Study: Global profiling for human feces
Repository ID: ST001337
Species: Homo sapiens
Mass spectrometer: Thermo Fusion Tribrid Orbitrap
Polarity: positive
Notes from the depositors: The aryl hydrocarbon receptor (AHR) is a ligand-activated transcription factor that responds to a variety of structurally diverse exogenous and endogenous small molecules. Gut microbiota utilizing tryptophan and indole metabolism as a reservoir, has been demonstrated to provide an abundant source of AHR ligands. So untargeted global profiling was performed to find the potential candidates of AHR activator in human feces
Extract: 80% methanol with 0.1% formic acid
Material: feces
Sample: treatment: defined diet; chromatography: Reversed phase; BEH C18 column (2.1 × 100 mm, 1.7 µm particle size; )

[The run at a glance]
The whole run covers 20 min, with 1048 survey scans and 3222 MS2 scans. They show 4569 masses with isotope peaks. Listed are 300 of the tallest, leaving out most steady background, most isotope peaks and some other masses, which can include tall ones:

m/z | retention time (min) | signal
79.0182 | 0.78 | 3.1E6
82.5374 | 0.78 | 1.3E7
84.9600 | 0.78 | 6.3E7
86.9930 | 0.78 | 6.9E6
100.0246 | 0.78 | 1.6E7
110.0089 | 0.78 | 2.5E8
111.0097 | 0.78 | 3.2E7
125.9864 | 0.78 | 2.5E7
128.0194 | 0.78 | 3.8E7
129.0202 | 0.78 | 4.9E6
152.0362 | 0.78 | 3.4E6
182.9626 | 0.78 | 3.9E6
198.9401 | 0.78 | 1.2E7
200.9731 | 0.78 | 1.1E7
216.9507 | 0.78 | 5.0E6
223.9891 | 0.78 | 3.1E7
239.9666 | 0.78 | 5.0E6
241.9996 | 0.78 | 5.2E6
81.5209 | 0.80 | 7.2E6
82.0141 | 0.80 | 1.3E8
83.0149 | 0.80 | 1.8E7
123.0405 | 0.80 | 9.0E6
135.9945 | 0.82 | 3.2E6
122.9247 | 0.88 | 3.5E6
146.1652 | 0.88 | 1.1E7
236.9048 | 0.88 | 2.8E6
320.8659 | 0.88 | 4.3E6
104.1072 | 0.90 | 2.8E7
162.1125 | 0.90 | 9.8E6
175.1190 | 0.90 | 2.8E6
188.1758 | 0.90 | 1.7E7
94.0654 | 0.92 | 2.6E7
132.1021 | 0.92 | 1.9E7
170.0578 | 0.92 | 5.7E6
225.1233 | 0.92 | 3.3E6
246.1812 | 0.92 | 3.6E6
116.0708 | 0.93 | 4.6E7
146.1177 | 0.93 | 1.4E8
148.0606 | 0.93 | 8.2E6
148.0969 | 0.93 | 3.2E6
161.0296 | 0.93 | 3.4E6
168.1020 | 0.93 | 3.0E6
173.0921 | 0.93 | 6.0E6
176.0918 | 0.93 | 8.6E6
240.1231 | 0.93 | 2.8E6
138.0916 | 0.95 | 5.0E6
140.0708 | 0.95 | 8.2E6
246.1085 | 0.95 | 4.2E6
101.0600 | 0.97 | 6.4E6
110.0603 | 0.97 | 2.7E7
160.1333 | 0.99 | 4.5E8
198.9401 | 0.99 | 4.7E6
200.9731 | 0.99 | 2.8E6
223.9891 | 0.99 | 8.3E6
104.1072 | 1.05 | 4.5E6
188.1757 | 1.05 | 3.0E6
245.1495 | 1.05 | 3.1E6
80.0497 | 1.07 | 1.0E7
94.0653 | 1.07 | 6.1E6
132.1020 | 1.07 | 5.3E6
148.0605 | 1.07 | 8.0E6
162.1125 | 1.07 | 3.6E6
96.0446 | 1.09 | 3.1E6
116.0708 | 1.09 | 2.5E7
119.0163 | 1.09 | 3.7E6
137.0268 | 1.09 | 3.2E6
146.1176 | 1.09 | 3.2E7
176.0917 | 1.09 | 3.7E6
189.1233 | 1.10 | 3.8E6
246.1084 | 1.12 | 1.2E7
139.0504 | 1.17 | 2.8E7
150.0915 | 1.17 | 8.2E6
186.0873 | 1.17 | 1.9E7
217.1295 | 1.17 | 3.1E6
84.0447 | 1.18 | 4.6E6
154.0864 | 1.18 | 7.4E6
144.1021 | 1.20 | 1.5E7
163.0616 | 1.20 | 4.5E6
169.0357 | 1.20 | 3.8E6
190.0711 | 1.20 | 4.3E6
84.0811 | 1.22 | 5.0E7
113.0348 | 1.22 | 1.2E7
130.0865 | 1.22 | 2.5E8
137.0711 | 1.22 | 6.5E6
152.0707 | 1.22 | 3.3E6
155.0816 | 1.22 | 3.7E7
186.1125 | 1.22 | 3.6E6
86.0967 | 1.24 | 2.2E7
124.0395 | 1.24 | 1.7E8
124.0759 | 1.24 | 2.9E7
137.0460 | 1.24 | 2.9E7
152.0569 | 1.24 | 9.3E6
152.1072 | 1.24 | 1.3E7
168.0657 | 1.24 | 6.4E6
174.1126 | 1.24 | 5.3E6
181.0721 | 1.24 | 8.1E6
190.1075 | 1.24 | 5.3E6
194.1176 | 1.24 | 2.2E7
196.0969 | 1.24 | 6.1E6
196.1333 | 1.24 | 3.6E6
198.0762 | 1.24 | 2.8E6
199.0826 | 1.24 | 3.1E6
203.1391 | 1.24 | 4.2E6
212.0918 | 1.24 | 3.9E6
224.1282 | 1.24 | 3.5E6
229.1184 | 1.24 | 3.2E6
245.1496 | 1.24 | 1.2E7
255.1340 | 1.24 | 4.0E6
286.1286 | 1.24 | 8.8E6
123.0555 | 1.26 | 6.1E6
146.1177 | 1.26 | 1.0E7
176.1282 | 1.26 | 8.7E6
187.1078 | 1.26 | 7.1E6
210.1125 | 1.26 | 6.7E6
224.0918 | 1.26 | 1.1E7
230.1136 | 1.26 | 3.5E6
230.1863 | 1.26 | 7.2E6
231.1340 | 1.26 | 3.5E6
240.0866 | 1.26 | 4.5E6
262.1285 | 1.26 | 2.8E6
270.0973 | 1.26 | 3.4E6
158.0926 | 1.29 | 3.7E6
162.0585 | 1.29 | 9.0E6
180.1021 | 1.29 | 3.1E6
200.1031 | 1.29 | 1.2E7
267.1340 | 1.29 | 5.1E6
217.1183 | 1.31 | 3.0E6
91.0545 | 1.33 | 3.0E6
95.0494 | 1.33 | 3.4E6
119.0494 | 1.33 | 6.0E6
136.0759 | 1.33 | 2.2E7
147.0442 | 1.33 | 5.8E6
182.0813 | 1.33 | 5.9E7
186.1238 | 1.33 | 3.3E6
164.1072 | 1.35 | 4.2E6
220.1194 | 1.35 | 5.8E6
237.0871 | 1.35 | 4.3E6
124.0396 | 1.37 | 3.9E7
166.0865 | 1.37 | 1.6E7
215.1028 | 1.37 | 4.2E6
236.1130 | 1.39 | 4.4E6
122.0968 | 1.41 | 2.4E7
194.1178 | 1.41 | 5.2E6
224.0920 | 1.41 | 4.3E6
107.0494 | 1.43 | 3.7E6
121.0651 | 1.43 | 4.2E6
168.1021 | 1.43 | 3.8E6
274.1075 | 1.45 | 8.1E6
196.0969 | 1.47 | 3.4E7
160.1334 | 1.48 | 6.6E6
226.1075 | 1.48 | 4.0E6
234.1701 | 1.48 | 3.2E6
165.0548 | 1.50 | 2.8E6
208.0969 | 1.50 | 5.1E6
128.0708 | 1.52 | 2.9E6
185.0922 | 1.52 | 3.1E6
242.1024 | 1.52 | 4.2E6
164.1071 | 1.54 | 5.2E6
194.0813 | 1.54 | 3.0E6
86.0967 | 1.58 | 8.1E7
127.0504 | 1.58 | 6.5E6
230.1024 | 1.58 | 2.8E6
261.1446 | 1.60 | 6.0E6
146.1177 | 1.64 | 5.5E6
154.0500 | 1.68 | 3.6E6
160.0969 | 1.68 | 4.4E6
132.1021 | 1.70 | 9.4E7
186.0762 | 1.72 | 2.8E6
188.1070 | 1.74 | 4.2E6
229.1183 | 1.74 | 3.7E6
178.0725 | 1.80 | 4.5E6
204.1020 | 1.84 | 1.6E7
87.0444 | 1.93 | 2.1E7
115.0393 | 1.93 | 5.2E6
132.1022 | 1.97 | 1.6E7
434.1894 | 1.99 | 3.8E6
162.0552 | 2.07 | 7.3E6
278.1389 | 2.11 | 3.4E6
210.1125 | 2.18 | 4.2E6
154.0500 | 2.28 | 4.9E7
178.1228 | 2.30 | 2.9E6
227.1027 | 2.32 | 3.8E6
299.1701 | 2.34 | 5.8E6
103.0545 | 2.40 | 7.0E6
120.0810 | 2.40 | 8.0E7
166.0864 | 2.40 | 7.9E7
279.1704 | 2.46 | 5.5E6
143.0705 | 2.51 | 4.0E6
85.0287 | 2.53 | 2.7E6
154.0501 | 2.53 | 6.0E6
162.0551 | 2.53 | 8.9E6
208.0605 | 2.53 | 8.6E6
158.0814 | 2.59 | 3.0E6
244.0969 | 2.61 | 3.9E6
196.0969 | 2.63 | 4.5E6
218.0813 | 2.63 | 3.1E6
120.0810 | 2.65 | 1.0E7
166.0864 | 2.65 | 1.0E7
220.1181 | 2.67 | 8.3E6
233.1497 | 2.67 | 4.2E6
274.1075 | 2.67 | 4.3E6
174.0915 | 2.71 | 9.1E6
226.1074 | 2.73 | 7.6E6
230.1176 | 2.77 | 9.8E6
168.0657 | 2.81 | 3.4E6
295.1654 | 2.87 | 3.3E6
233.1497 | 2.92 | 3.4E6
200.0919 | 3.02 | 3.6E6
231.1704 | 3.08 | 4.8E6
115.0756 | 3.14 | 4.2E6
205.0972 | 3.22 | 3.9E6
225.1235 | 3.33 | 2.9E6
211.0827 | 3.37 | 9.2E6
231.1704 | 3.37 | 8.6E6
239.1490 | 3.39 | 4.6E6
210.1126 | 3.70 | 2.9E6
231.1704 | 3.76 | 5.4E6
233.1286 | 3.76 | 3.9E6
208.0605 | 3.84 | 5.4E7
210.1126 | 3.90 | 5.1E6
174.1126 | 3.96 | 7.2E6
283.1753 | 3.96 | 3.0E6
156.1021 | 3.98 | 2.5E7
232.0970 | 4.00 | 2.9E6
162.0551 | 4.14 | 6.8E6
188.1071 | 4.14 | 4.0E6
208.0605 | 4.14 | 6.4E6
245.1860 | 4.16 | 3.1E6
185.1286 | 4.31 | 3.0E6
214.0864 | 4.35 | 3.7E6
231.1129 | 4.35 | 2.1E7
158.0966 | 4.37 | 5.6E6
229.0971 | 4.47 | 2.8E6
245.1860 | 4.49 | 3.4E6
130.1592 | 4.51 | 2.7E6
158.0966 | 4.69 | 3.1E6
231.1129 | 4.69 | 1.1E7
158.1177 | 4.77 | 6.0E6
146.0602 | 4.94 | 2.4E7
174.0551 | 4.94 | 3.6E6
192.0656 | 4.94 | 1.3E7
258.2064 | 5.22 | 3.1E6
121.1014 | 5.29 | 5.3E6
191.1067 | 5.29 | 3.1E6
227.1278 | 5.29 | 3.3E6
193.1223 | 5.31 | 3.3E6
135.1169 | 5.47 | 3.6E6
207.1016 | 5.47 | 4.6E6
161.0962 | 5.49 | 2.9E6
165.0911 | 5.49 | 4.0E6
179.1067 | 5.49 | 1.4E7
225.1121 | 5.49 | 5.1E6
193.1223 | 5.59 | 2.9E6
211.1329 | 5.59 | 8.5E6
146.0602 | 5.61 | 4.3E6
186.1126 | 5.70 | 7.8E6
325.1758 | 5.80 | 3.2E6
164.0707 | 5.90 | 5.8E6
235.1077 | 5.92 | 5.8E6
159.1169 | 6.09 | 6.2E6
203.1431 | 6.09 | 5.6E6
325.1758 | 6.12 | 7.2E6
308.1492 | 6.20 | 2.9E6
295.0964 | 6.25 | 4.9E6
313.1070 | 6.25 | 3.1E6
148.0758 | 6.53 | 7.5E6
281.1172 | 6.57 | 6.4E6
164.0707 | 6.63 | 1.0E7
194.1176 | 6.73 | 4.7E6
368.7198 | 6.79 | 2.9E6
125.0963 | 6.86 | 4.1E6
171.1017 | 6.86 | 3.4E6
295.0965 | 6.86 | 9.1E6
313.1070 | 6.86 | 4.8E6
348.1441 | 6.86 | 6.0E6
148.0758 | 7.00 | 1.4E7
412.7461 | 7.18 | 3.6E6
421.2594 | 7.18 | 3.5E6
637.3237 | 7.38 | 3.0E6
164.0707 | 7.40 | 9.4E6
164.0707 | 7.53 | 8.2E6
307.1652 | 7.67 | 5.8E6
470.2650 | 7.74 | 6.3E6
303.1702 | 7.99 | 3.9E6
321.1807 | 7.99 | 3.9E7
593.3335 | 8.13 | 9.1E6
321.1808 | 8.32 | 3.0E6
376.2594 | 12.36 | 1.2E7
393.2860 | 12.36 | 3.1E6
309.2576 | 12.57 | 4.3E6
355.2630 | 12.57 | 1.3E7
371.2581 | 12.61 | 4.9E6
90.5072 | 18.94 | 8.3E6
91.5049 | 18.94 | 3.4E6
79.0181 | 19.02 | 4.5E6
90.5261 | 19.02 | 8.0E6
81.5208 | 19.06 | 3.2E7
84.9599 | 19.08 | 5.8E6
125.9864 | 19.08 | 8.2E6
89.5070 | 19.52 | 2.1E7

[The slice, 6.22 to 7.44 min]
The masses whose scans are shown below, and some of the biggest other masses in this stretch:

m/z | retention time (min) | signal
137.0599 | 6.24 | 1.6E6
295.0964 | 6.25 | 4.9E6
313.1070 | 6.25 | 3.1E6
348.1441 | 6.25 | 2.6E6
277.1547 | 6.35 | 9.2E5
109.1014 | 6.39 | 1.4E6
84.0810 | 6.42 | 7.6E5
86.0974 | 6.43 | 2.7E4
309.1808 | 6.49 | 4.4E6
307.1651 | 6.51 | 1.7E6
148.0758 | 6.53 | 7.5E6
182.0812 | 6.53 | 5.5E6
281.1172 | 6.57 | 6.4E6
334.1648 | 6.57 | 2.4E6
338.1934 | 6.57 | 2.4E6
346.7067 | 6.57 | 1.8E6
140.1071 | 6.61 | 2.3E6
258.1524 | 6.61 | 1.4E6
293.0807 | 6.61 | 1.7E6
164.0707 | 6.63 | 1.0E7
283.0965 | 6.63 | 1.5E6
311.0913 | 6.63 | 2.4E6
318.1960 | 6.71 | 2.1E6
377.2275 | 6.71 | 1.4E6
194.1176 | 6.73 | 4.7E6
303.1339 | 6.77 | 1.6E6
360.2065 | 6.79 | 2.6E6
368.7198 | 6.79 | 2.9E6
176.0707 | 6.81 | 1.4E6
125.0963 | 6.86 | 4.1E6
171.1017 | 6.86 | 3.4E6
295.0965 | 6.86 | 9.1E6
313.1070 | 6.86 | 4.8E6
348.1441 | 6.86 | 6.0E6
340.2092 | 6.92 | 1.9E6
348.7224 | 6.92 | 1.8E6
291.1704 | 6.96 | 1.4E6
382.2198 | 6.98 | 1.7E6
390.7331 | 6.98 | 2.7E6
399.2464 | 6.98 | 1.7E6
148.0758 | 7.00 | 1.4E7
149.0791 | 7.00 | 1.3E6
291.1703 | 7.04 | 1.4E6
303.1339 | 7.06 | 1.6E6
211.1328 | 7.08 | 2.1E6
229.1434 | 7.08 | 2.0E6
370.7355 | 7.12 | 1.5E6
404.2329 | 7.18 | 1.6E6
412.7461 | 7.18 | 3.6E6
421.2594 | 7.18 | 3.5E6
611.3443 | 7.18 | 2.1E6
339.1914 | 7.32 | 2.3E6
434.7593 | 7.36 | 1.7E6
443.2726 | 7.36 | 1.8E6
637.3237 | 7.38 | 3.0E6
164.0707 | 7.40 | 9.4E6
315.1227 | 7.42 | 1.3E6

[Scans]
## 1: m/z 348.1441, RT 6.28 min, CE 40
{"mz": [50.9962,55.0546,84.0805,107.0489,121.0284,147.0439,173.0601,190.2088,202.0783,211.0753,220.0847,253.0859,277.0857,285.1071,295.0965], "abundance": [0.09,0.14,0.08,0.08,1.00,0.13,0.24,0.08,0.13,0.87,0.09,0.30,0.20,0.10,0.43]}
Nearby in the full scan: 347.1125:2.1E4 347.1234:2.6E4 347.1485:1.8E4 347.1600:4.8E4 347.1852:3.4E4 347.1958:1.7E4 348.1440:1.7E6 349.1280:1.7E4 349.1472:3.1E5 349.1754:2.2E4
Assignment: Candidate ion formulas, none certain: C18H22NO6+ 0.88. If C18H22NO6+: fragment formulas: 295.0965 C18H15O4+, 277.0857 C18H13O3+, 253.0859 C16H13O3+, 211.0753 C14H11O2+, 173.0601 C11H9O2+, 147.0439 C9H7O2+, 121.0284 C7H5O2+, 107.0489 C7H7O+, 84.0805 C5H10N+, 55.0546 C4H7+.

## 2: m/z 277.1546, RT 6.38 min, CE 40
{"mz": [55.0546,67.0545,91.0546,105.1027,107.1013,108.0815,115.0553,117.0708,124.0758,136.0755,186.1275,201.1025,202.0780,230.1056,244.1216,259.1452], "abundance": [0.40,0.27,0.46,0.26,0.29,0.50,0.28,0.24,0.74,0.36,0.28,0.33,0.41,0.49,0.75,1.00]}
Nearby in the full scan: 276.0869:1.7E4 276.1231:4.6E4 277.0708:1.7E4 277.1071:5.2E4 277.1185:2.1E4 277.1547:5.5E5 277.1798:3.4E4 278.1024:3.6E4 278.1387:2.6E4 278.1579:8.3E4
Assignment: C15H21N2O3+ fits the precursor's mass; [M+H]+ of C15H20N2O3. Structure not assigned.
Peak assignments: 259.1452 C15H19N2O2+ (H2O lost); 244.1216 C14H16N2O2+•; 230.1056 C13H14N2O2+•; 201.1025 C12H13N2O+ (C3H8O2 lost); 186.1275 C13H16N+ (C2H5NO3 lost); 136.0755 C8H10NO+ (C7H11NO2 lost); 124.0758 C7H10NO+ (C8H11NO2 lost); 117.0708 C9H9+ (C6H12N2O3 lost); 115.0553 C9H7+ (C6H14N2O3 lost); 108.0815 C7H10N+ (C8H11NO3 lost); 105.1027 C4H13N2O+ (C11H8O2 lost); 91.0546 C7H7+ (C8H14N2O3 lost); 67.0545 C5H7+; 55.0546 C4H7+

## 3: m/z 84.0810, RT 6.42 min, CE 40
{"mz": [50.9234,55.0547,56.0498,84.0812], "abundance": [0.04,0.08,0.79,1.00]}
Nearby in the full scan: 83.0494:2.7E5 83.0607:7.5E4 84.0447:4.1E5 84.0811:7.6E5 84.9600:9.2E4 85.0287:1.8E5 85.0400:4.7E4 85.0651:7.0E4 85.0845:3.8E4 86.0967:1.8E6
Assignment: Likely formula C5H9N ([M+H]+, ion C5H10N+). Confidence 0.75.
Ranked candidates for C5H9N [M+H]+: Pentanenitrile, CCCCC#N: 0.08; 2-Methylbutyronitrile, CCC(C)C#N: 0.06; other: 0.86
Peak assignments: 84.0812 precursor; 56.0498 C3H6N+ (C2H4 lost); 55.0547 C4H7+ (CH3N lost)

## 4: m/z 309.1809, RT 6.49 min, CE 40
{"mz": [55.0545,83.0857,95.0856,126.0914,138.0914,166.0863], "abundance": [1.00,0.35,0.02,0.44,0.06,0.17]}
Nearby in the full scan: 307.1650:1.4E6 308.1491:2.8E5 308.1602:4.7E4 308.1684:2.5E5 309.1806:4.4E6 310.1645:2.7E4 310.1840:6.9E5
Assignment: Formula only (level 4): C16H24N2O4, [M+H]+.
Peak assignments: 166.0863 C9H12NO2+ (C7H13NO2 lost); 138.0914 C8H12NO+ (C8H13NO3 lost); 126.0914 C7H12NO+ (C9H13NO3 lost); 83.0857 C6H11+; 55.0545 C4H7+

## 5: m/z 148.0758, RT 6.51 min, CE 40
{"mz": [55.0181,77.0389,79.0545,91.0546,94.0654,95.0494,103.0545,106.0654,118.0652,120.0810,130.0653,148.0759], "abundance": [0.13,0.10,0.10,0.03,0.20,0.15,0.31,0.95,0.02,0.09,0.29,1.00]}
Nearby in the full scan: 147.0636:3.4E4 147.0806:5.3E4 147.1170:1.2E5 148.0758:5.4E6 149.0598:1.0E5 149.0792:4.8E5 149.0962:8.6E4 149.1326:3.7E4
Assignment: [M+H]+ of C9H9NO, probably O=C1CCc2ccccc2N1. Confidence 0.82. Class: Quinolines and derivatives.
Ranked candidates for C9H9NO [M+H]+: O=C1CCc2ccccc2N1: 0.82; other: 0.18
Peak assignments: 148.0759 precursor; 130.0653 C9H8N+ (H2O lost); 120.0810 C8H10N+ (CO lost); 106.0654 C7H8N+ (C2H2O lost); 103.0545 C8H7+ (CH3NO lost); 95.0494 C6H7O+ (C3H3N lost); 94.0654 C6H8N+ (C3H2O lost); 79.0545 C6H7+ (C3H3NO lost); 77.0389 C6H5+ phenyl; 55.0181 C3H3O+ (C6H7N lost)

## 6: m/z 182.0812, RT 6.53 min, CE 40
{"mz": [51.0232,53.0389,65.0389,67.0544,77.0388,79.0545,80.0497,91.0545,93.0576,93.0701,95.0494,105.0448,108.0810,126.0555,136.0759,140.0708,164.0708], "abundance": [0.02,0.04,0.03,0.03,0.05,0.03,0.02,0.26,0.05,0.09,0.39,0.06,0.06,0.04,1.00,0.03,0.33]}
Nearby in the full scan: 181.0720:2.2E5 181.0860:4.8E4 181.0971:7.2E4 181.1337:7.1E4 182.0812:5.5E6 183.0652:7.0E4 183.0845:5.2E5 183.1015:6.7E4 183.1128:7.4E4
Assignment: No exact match. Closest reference: p-coumaric acid, O=C(O)C=Cc1ccc(O)cc1 ([M+H]+ 165.0546), shifted by +17.0265 (+H3N). (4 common, 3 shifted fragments) That gives C9H12NO3+. The formula is firmer than the structure.
Peak assignments: 164.0708 C9H10NO2+ (H2O lost); 140.0708 C7H10NO2+ (C2H2O lost); 136.0759 C8H10NO+ (CH2O2 lost); 108.0810 C7H10N+ (C2H2O3 lost); 95.0494 C6H7O+ (C3H5NO2 lost); 91.0545 C7H7+ (C2H5NO3 lost); 65.0389 C5H5+ (C4H7NO3 lost)

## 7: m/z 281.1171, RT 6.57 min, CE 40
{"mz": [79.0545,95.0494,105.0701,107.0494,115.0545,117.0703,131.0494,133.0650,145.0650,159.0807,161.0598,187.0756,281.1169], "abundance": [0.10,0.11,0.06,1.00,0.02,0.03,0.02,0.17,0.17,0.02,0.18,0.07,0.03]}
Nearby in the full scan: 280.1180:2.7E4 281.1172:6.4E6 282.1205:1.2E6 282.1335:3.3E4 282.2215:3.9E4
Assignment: Ion formula C18H17O3+; adduct and structure open. Confidence 0.99.
Peak assignments: 281.1169 precursor; 187.0756 C12H11O2+ (C6H6O lost); 161.0598 C10H9O2+ (C8H8O lost); 145.0650 C10H9O+ (C8H8O2 lost); 133.0650 C9H9O+ (C9H8O2 lost); 107.0494 C7H7O+ (C11H10O2 lost); 105.0701 C8H9+ (C10H8O3 lost); 95.0494 C6H7O+ (C12H10O2 lost); 79.0545 C6H7+

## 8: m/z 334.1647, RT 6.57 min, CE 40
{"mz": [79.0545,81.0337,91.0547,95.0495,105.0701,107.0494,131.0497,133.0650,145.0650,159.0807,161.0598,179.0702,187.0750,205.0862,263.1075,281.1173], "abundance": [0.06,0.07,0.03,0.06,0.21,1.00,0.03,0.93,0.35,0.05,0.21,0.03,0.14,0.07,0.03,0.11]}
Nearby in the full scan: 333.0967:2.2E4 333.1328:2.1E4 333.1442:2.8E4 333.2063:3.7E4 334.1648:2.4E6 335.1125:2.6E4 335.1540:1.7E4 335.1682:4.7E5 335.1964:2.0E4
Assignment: Likely formula C18H20O5 ([M+NH4]+, ion C18H24NO5+). Confidence 0.96.
Peak assignments: 281.1173 C18H17O3+ (2 H2O + NH3 lost); 205.0862 C12H13O3+ (C6H11NO2 lost); 187.0750 C12H11O2+ (C6H13NO3 lost); 161.0598 C10H9O2+ (C8H15NO3 lost); 159.0807 C11H11O+ (C7H13NO4 lost); 145.0650 C10H9O+ (C8H15NO4 lost); 133.0650 C9H9O+; 107.0494 C7H7O+; 105.0701 C8H9+; 95.0495 C6H7O+; 81.0337 C5H5O+; 79.0545 C6H7+

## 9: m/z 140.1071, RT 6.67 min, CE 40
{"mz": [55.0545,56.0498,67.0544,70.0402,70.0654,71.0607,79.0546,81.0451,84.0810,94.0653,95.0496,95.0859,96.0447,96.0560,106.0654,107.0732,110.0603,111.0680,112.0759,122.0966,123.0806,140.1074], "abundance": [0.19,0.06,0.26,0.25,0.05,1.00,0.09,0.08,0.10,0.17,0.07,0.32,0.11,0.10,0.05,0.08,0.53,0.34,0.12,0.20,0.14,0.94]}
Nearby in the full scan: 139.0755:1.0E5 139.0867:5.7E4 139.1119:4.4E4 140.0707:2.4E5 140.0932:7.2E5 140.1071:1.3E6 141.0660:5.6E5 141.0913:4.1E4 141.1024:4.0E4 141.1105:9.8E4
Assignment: Likely formula C8H13NO ([M+H]+, ion C8H14NO+). Confidence 0.88.
Peak assignments: 140.1074 precursor; 123.0806 C8H11O+ (NH3 lost); 122.0966 C8H12N+ (H2O lost); 112.0759 C6H10NO+ (C2H4 lost); 110.0603 C6H8NO+ (C2H6 lost); 106.0654 C7H8N+; 96.0447 C5H6NO+ (C3H8 lost); 95.0859 C7H11+ (CH3NO lost); 95.0496 C6H7O+ (C2H7N lost); 94.0653 C6H8N+ (C2H6O lost); 84.0810 C5H10N+ (C3H4O lost); 79.0546 C6H7+ (C2H7NO lost); 70.0654 C4H8N+ (C4H6O lost); 67.0544 C5H7+ (C3H7NO lost); 56.0498 C3H6N+ (C5H8O lost); 55.0545 C4H7+ (C4H7NO lost)

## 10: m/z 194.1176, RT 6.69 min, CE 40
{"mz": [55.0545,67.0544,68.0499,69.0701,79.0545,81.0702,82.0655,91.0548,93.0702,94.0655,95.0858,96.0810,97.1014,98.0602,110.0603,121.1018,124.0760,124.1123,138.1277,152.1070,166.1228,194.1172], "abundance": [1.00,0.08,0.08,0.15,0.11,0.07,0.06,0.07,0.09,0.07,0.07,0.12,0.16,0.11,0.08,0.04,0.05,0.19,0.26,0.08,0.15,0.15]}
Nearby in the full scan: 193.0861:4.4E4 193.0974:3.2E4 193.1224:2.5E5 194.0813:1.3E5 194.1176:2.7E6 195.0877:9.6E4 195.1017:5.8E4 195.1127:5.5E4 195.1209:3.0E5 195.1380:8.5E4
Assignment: Ion formula C11H16NO2+; adduct and structure open. Confidence 0.96.
Peak assignments: 194.1172 precursor; 166.1228 C10H16NO+ (CO lost); 152.1070 C9H14NO+ (C2H2O lost); 138.1277 C9H16N+ (C2O2 lost); 124.1123 C8H14N+ (C3H2O2 lost); 124.0760 C7H10NO+ (C4H6O lost); 121.1018 C9H13+ (C2H3NO2 lost); 110.0603 C6H8NO+ (C5H8O lost); 98.0602 C5H8NO+ (C6H8O lost); 97.1014 C7H13+ (C4H3NO2 lost); 96.0810 C6H10N+ (C5H6O2 lost); 95.0858 C7H11+ (C4H5NO2 lost); 94.0655 C6H8N+ (C5H8O2 lost); 93.0702 C7H9+ (C4H7NO2 lost); 91.0548 C7H7+ (C4H9NO2 lost); 82.0655 C5H8N+ (C6H8O2 lost); 81.0702 C6H9+ (C5H7NO2 lost); 79.0545 C6H7+ (C5H9NO2 lost); 69.0701 C5H9+ (C6H7NO2 lost); 68.0499 C4H6N+ (C7H10O2 lost); 67.0544 C5H7+ (C6H9NO2 lost); 55.0545 C4H7+ (C7H9NO2 lost)

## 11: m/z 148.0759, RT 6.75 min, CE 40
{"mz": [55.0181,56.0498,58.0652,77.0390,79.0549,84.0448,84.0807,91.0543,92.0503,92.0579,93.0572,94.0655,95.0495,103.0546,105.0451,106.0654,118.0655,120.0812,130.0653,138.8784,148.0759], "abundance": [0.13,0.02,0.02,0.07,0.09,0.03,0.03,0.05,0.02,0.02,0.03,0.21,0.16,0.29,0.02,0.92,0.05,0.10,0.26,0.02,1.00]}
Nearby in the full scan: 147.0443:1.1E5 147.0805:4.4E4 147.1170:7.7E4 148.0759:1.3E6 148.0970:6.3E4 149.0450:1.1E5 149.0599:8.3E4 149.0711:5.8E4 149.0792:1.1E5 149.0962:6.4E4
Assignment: [M+H]+ of C9H9NO, probably O=C1CCc2ccccc2N1. Confidence 0.82. Class: Quinolines and derivatives.
Ranked candidates for C9H9NO [M+H]+: O=C1CCc2ccccc2N1: 0.82; other: 0.18
Peak assignments: 148.0759 precursor; 130.0653 C9H8N+ (H2O lost); 120.0812 C8H10N+ (CO lost); 118.0655 C8H8N+ (CH2O lost); 106.0654 C7H8N+ (C2H2O lost); 103.0546 C8H7+ (CH3NO lost); 95.0495 C6H7O+ (C3H3N lost); 94.0655 C6H8N+ (C3H2O lost); 91.0543 C7H7+ benzyl/tropylium; 79.0549 C6H7+ (C3H3NO lost); 77.0390 C6H5+ phenyl; 55.0181 C3H3O+ (C6H7N lost)

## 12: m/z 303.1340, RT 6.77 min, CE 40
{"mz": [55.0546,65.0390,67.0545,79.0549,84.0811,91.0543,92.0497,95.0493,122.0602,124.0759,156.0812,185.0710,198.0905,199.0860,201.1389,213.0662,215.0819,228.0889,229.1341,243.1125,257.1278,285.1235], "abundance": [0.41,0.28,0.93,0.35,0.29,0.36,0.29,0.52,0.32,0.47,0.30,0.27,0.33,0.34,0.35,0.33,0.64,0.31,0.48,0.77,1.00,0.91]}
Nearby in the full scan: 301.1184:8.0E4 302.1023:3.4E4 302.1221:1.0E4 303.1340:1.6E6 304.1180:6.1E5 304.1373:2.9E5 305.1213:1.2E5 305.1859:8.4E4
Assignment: Tentative composition C16H19N2O4+. Confidence 0.70.
Peak assignments: 285.1235 C16H17N2O3+ (H2O lost); 243.1125 C14H15N2O2+ (C2H4O2 lost); 229.1341 C14H17N2O+ (C2H2O3 lost); 215.0819 C12H11N2O2+ (C4H8O2 lost); 213.0662 C12H9N2O2+ (C4H10O2 lost); 201.1389 C13H17N2+ (C3H2O4 lost); 185.0710 C11H9N2O+ (C5H10O3 lost); 156.0812 C11H10N+ (C5H9NO4 lost); 124.0759 C7H10NO+ (C9H9NO3 lost); 122.0602 C7H8NO+ (C9H11NO3 lost); 95.0493 C6H7O+; 92.0497 C6H6N+; 91.0543 C7H7+; 84.0811 C5H10N+; 79.0549 C6H7+; 67.0545 C5H7+; 65.0390 C5H5+; 55.0546 C4H7+

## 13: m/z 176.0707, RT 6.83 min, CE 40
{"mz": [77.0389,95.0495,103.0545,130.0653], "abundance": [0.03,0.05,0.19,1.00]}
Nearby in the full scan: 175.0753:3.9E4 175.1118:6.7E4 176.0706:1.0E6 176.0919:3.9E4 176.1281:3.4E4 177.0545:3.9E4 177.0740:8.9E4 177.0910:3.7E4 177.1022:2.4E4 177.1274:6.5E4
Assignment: [M+H]+ of C10H9NO2; best candidate, uncertain: Indole-3-acetic acid, O=C(O)Cc1c[nH]c2ccccc12. Confidence 0.70. Class: Indoles and derivatives.
Ranked candidates for C10H9NO2 [M+H]+: Indole-3-acetic acid, O=C(O)Cc1c[nH]c2ccccc12: 0.70; other: 0.30
Peak assignments: 130.0653 C9H8N+ (CH2O2 lost); 103.0545 C8H7+ (C2H3NO2 lost); 95.0495 C6H7O+ (C4H3NO lost)

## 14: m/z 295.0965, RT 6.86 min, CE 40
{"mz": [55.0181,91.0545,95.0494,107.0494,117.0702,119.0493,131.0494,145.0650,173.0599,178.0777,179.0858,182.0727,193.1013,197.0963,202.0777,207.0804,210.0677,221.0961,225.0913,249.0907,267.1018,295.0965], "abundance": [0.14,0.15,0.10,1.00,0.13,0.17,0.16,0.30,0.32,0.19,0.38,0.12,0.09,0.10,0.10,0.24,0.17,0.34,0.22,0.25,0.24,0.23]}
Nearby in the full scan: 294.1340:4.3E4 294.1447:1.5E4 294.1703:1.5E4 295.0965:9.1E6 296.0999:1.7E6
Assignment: Ion formula C18H15O4+; adduct and structure open. Confidence 1.00.
Peak assignments: 295.0965 precursor; 267.1018 C17H15O3+ (CO lost); 225.0913 C15H13O2+ (C3H2O2 lost); 221.0961 C16H13O+ (C2H2O3 lost); 210.0677 C14H10O2+•; 207.0804 C15H11O+ (C3H4O3 lost); 202.0777 C16H10+•; 197.0963 C14H13O+ (C4H2O3 lost); 193.1013 C15H13+ (C3H2O4 lost); 182.0727 C13H10O+•; 179.0858 C14H11+ (C4H4O4 lost); 178.0777 C14H10+•; 173.0599 C11H9O2+ (C7H6O2 lost); 145.0650 C10H9O+ (C8H6O3 lost); 131.0494 C9H7O+ (C9H8O3 lost); 119.0493 C8H7O+ (C10H8O3 lost); 117.0702 C9H9+ (C9H6O4 lost); 107.0494 C7H7O+ (C11H8O3 lost); 95.0494 C6H7O+; 91.0545 C7H7+; 55.0181 C3H3O+

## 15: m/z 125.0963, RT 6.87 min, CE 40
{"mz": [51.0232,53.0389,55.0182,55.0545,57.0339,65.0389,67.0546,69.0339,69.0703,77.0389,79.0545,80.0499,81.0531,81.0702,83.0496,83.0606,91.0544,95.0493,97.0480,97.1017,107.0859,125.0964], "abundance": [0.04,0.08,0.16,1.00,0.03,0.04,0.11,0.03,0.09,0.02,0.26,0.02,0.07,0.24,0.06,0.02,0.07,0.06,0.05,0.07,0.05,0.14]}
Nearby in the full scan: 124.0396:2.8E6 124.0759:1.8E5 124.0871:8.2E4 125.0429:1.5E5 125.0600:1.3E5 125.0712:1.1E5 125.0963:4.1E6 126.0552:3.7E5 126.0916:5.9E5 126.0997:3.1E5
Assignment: Likely formula C8H12O ([M+H]+, ion C8H13O+). Confidence 0.75.
Peak assignments: 125.0964 precursor; 107.0859 C8H11+ (H2O lost); 97.1017 C7H13+ (CO lost); 95.0493 C6H7O+ (C2H6 lost); 91.0544 C7H7+; 83.0496 C5H7O+ (C3H6 lost); 81.0702 C6H9+ (C2H4O lost); 79.0545 C6H7+ (C2H6O lost); 69.0703 C5H9+ (C3H4O lost); 67.0546 C5H7+ (C3H6O lost); 55.0545 C4H7+ (C4H6O lost); 55.0182 C3H3O+ (C5H10 lost); 53.0389 C4H5+ (C4H8O lost)

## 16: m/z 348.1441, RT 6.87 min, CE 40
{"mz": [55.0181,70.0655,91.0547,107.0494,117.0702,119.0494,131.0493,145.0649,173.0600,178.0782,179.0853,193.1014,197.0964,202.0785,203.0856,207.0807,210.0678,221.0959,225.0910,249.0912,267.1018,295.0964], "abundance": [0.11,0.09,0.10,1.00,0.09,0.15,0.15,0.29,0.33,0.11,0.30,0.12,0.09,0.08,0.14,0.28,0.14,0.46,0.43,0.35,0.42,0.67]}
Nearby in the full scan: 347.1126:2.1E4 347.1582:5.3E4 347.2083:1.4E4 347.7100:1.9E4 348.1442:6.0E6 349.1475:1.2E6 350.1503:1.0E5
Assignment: Likely formula C18H18O6 ([M+NH4]+, ion C18H22NO6+). Confidence 0.92.
Ranked candidates for C18H18O6 [M+NH4]+: 2,2-bis[(2-hydroxyphenyl)methyl]butanedioic acid, O=C(O)CC(Cc1ccccc1O)(Cc1ccccc1O)C(=O)O: 0.14; 2,2-bis(2-hydroxyphenyl)hexanedioic acid, O=C(O)CCCC(C(=O)O)(c1ccccc1O)c1ccccc1O: 0.06; 2,2-bis(3-hydroxyphenyl)hexanedioic acid, O=C(O)CCCC(C(=O)O)(c1cccc(O)c1)c1cccc(O)c1: 0.06; other: 0.74
Peak assignments: 295.0964 C18H15O4+ (2 H2O + NH3 lost); 267.1018 C17H15O3+; 249.0912 C17H13O2+; 225.0910 C15H13O2+ (C3H9NO4 lost); 221.0959 C16H13O+; 210.0678 C14H10O2+•; 207.0807 C15H11O+; 203.0856 C16H11+; 197.0964 C14H13O+ (C4H9NO5 lost); 193.1014 C15H13+ (C3H9NO6 lost); 179.0853 C14H11+ (C4H11NO6 lost); 178.0782 C14H10+•; 173.0600 C11H9O2+ (C7H13NO4 lost); 145.0649 C10H9O+; 131.0493 C9H7O+; 119.0494 C8H7O+; 117.0702 C9H9+; 107.0494 C7H7O+; 91.0547 C7H7+; 55.0181 C3H3O+

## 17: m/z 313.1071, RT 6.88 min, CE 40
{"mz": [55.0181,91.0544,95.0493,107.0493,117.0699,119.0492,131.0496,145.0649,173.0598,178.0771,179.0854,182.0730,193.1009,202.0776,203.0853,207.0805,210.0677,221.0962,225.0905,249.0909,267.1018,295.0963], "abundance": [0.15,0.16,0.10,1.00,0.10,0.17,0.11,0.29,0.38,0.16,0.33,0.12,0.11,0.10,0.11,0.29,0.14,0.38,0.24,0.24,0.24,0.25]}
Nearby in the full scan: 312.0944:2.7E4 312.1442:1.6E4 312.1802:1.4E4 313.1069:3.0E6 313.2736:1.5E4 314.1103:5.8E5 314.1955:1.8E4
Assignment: Appears at about the same time as scan 16, and the two masses fit one molecule, C18H18O6, as [M+NH4]+ there and [M+H-H2O]+ here. The ion is then C18H17O5+.
Peak assignments: 295.0963 C18H15O4+ (H2O lost); 267.1018 C17H15O3+ (CH2O2 lost); 249.0909 C17H13O2+ (CH2O2 + H2O lost); 221.0962 C16H13O+ (C2H4O4 lost); 210.0677 C14H10O2+•; 207.0805 C15H11O+ (C3H6O4 lost); 203.0853 C16H11+ (C2H6O5 lost); 193.1009 C15H13+ (C3H4O5 lost); 182.0730 C13H10O+•; 179.0854 C14H11+ (C4H6O5 lost); 173.0598 C11H9O2+ (C7H8O3 lost); 145.0649 C10H9O+ (C8H8O4 lost); 131.0496 C9H7O+ (C9H10O4 lost); 119.0492 C8H7O+ (C10H10O4 lost); 117.0699 C9H9+ (C9H8O5 lost); 107.0493 C7H7O+; 95.0493 C6H7O+; 91.0544 C7H7+; 55.0181 C3H3O+

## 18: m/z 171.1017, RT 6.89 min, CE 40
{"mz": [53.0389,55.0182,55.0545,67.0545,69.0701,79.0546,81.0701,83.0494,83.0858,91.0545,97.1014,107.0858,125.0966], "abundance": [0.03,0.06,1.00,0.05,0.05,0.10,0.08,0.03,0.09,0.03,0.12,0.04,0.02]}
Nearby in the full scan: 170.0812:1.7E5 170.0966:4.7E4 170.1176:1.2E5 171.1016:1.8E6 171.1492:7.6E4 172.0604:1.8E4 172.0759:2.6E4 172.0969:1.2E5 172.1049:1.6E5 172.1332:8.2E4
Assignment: Ion formula C9H15O3+; adduct and structure open. Confidence 1.00. Class: Lactones.
Peak assignments: 97.1014 C7H13+ (C2H2O3 lost); 83.0858 C6H11+ (C3H4O3 lost); 81.0701 C6H9+ (C3H6O3 lost); 79.0546 C6H7+ (C3H8O3 lost); 69.0701 C5H9+ (C4H6O3 lost); 67.0545 C5H7+ (C4H8O3 lost); 55.0545 C4H7+ (C5H8O3 lost); 55.0182 C3H3O+ (C6H12O2 lost)

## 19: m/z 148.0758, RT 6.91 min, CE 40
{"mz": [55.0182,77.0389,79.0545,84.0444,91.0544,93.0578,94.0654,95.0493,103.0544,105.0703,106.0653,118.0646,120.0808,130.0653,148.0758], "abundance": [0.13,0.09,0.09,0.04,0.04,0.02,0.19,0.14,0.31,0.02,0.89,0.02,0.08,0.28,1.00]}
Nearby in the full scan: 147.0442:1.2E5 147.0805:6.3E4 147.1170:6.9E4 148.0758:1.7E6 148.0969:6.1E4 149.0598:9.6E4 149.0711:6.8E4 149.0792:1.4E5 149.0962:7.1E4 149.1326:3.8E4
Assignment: [M+H]+ of C9H9NO, probably O=C1CCc2ccccc2N1. Confidence 0.82. Class: Quinolines and derivatives.
Ranked candidates for C9H9NO [M+H]+: O=C1CCc2ccccc2N1: 0.82; other: 0.18
Peak assignments: 148.0758 precursor; 130.0653 C9H8N+ (H2O lost); 120.0808 C8H10N+ (CO lost); 106.0653 C7H8N+ (C2H2O lost); 103.0544 C8H7+ (CH3NO lost); 95.0493 C6H7O+ (C3H3N lost); 94.0654 C6H8N+ (C3H2O lost); 91.0544 C7H7+ benzyl/tropylium; 84.0444 C4H6NO+ (C5H4 lost); 79.0545 C6H7+ (C3H3NO lost); 77.0389 C6H5+ phenyl; 55.0182 C3H3O+ (C6H7N lost)

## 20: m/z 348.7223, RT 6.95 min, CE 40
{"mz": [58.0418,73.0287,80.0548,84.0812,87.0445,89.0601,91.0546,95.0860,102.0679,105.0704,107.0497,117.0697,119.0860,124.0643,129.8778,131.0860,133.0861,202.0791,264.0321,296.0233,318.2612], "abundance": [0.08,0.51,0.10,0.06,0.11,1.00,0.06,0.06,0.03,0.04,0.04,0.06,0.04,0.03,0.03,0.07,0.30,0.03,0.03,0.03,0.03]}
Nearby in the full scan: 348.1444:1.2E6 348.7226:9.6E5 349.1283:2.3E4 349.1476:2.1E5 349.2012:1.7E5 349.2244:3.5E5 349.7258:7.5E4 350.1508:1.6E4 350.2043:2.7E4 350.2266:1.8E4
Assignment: Likely multiply charged ion. Another ion of the same compound would help confirm this. Confidence 0.90.

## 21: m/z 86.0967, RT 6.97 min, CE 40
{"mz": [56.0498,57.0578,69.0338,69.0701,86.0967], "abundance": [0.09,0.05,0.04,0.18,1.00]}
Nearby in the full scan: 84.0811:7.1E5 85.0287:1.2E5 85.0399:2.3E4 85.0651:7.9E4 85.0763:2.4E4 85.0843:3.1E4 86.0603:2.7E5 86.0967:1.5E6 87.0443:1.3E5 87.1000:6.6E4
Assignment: Tentative composition C5H12N+. Confidence 0.88.
Ranked candidates for C5H11N [M+H]+: pent-1-en-2-amine, C=C(N)CCC: 0.13; Piperidine, C1CCNCC1: 0.09; 3-methylbutan-2-imine, CC(=N)C(C)C: 0.08; 3-methylbut-1-en-1-amine, CC(C)C=CN: 0.06; Cyclopentylamine, NC1CCCC1: 0.03; other: 0.61
Peak assignments: 86.0967 precursor; 69.0701 C5H9+ (NH3 lost); 56.0498 C3H6N+ (C2H6 lost)

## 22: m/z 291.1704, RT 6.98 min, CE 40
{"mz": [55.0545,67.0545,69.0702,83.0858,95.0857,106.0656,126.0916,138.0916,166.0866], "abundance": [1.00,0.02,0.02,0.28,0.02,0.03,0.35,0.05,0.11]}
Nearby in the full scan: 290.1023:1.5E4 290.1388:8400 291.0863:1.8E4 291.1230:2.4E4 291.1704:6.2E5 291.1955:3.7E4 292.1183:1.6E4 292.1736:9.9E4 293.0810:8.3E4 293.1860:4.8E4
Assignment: Tentative composition C16H23N2O3+. Confidence 0.68.
Peak assignments: 166.0866 C9H12NO2+ (C7H11NO lost); 138.0916 C8H12NO+ (C8H11NO2 lost); 126.0916 C7H12NO+ (C9H11NO2 lost); 83.0858 C6H11+; 55.0545 C4H7+

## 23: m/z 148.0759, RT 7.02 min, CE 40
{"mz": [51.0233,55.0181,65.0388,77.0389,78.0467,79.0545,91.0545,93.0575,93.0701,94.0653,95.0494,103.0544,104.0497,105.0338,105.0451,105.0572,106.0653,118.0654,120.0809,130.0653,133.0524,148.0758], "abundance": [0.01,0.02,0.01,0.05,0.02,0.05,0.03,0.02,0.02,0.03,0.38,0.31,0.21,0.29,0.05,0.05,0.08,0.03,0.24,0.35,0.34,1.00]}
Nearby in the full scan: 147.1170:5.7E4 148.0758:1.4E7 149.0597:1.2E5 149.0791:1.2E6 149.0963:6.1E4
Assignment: Likely formula C9H9NO ([M+H]+, ion C9H10NO+). Confidence 1.00. Class: Indoles and derivatives.
Ranked candidates for C9H9NO [M+H]+: 3-methyl-2-oxindole, CC1C(O)=Nc2ccccc21: 0.13; 2-methyl-1H-indol-3-ol, Cc1[nH]c2ccccc2c1O: 0.07; 6b-methyl-1a,2-dihydrooxireno[2,3-b]indole, CC12OC1Nc1ccccc12: 0.04; other: 0.76
Peak assignments: 148.0758 precursor; 133.0524 C8H7NO+•; 130.0653 C9H8N+ (H2O lost); 120.0809 C8H10N+ (CO lost); 118.0654 C8H8N+ (CH2O lost); 106.0653 C7H8N+ (C2H2O lost); 105.0572 C7H7N+•; 105.0338 C7H5O+ (C2H5N lost); 104.0497 C7H6N+ (C2H4O lost); 103.0544 C8H7+ (CH3NO lost); 95.0494 C6H7O+ (C3H3N lost); 94.0653 C6H8N+ (C3H2O lost); 93.0701 C7H9+ (C2HNO lost); 91.0545 C7H7+ (C2H3NO lost); 79.0545 C6H7+ (C3H3NO lost); 77.0389 C6H5+ (C3H5NO lost)

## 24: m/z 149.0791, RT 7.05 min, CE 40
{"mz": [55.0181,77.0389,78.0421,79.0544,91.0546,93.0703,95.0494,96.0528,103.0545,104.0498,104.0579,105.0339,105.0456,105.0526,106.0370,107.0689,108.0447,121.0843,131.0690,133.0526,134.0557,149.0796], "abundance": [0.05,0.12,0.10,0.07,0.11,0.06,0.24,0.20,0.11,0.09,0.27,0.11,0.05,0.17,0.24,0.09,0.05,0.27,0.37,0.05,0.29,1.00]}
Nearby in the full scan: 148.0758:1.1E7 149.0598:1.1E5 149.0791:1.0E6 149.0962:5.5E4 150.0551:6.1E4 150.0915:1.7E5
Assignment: Ion formula C9H10NO+; adduct and structure open. The selected precursor is its M+1 isotope peak.

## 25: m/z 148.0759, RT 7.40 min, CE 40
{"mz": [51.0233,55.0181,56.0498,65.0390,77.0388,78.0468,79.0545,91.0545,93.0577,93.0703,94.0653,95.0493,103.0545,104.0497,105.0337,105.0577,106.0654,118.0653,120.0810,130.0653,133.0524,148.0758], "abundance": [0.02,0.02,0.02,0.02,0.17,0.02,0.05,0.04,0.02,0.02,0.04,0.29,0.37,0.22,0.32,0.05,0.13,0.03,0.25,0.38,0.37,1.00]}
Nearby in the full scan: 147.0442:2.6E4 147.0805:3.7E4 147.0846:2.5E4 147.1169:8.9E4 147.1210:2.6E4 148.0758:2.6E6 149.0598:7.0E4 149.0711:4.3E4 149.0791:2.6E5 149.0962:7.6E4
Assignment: [M+H]+ of C9H9NO; best candidate, uncertain: 3-methyl-2-oxindole, CC1C(O)=Nc2ccccc21. Confidence 0.61. Class: Indoles and derivatives.
Ranked candidates for C9H9NO [M+H]+: 3-methyl-2-oxindole, CC1C(O)=Nc2ccccc21: 0.61; 2-methyl-1H-indol-3-ol, Cc1[nH]c2ccccc2c1O: 0.06; other: 0.33
Peak assignments: 148.0758 precursor; 133.0524 C8H7NO+•; 130.0653 C9H8N+ (H2O lost); 120.0810 C8H10N+ (CO lost); 118.0653 C8H8N+ (CH2O lost); 106.0654 C7H8N+ (C2H2O lost); 105.0337 C7H5O+ (C2H5N lost); 104.0497 C7H6N+ (C2H4O lost); 103.0545 C8H7+ (CH3NO lost); 95.0493 C6H7O+ (C3H3N lost); 94.0653 C6H8N+ (C3H2O lost); 93.0703 C7H9+ (C2HNO lost); 91.0545 C7H7+ (C2H3NO lost); 79.0545 C6H7+ (C3H3NO lost); 77.0388 C6H5+ (C3H5NO lost); 65.0390 C5H5+ (C4H5NO lost); 56.0498 C3H6N+ (C6H4O lost); 55.0181 C3H3O+ (C6H7N lost); 51.0233 C4H3+ (C5H7NO lost)

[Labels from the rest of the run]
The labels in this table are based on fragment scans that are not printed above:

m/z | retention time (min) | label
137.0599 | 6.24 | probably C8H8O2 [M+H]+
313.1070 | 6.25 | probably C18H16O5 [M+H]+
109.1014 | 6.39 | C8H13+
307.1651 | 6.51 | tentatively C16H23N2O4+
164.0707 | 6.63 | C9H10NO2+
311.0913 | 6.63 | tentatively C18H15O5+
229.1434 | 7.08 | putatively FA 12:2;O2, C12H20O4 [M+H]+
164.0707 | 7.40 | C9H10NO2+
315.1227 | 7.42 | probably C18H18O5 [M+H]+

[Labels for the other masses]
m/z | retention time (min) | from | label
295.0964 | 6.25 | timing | probably [M+H-H2O]+ of the molecule that gives 313.1070 (C18H16O5)
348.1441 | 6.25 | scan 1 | no label
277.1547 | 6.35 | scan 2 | probably C15H20N2O3 [M+H]+
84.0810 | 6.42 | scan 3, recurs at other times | probably C5H9N [M+H]+ (perhaps background, or a peak's tail)
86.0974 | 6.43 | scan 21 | tentatively C5H12N+
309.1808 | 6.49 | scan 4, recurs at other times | probably C16H24N2O4 [M+H]+ (perhaps background, or a peak's tail)
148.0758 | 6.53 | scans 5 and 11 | likely O=C1CCc2ccccc2N1, C9H9NO [M+H]+
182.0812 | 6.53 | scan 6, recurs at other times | C9H12NO3+ (perhaps background, or a peak's tail)
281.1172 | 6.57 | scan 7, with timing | probably [M+H-2H2O]+ of the molecule that gives 334.1648 (C18H20O5)
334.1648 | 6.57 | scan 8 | probably C18H20O5 [M+NH4]+
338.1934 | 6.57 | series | likely a PEG-type polymer or detergent, in a series with steps of C2H4O
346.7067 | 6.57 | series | likely a PEG-type polymer or detergent, in a series with steps of C2H4O
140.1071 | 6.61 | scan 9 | probably C8H13NO [M+H]+
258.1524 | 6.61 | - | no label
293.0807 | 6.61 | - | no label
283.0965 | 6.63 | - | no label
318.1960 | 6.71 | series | likely a PEG-type polymer or detergent, in a series with steps of C2H4O
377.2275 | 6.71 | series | likely a PEG-type polymer or detergent, in a series with steps of C2H4O
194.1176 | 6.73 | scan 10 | C11H16NO2+
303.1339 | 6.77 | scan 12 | tentatively C16H19N2O4+
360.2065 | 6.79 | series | likely a PEG-type polymer or detergent, in a series with steps of C2H4O
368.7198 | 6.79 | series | likely a PEG-type polymer or detergent, in a series with steps of C2H4O
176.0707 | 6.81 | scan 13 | tentatively Indole-3-acetic acid, C10H9NO2 [M+H]+
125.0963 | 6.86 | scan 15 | probably C8H12O [M+H]+
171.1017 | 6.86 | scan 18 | C9H15O3+
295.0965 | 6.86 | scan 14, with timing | probably [M+H-2H2O]+ of the molecule that gives 348.1441 (C18H18O6)
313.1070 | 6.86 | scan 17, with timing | probably [M+H-H2O]+ of the molecule that gives 348.1441 (C18H18O6)
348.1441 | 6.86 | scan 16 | probably C18H18O6 [M+NH4]+
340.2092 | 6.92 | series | likely a PEG-type polymer or detergent, in a series with steps of C2H4O
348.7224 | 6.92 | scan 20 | probably a multiply charged ion, in a PEG-type series, so probably a contaminant
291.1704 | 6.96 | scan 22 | tentatively C16H23N2O3+
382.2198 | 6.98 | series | likely a PEG-type polymer or detergent, in a series with steps of C2H4O
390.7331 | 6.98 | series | likely a PEG-type polymer or detergent, in a series with steps of C2H4O
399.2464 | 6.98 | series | likely a PEG-type polymer or detergent, in a series with steps of C2H4O
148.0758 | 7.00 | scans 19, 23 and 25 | likely O=C1CCc2ccccc2N1, C9H9NO [M+H]+
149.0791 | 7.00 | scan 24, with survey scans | probably an isotope peak of 148.0758
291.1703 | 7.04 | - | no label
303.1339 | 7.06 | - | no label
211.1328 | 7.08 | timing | probably [M+H-H2O]+ of the molecule that gives 229.1434 (putatively FA 12:2;O2)
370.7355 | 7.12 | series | likely a PEG-type polymer or detergent, in a series with steps of C2H4O
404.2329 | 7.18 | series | likely a PEG-type polymer or detergent, in a series with steps of C2H4O
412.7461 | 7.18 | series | likely a PEG-type polymer or detergent, in a series with steps of C2H4O
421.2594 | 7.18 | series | likely a PEG-type polymer or detergent, in a series with steps of C2H4O
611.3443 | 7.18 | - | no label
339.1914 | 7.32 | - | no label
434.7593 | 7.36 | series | likely a PEG-type polymer or detergent, in a series with steps of C2H4O
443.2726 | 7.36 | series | likely a PEG-type polymer or detergent, in a series with steps of C2H4O
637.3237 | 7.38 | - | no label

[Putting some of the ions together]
- At 6.25 min, 2 masses probably come from one molecule, C18H16O5: 313.1070 [M+H]+ and 295.0964 [M+H-H2O]+.
- At 6.57 min, 2 masses probably come from one molecule, C18H20O5: 334.1648 [M+NH4]+ and 281.1172 [M+H-2H2O]+.
- At 6.86 min, 3 masses probably come from one molecule, C18H18O6: 348.1441 [M+NH4]+, 313.1070 [M+H-H2O]+ and 295.0965 [M+H-2H2O]+.
- At 7.08 min, 2 masses probably come from one molecule, putatively FA 12:2;O2 (C12H20O4): 229.1434 [M+H]+ and 211.1328 [M+H-H2O]+.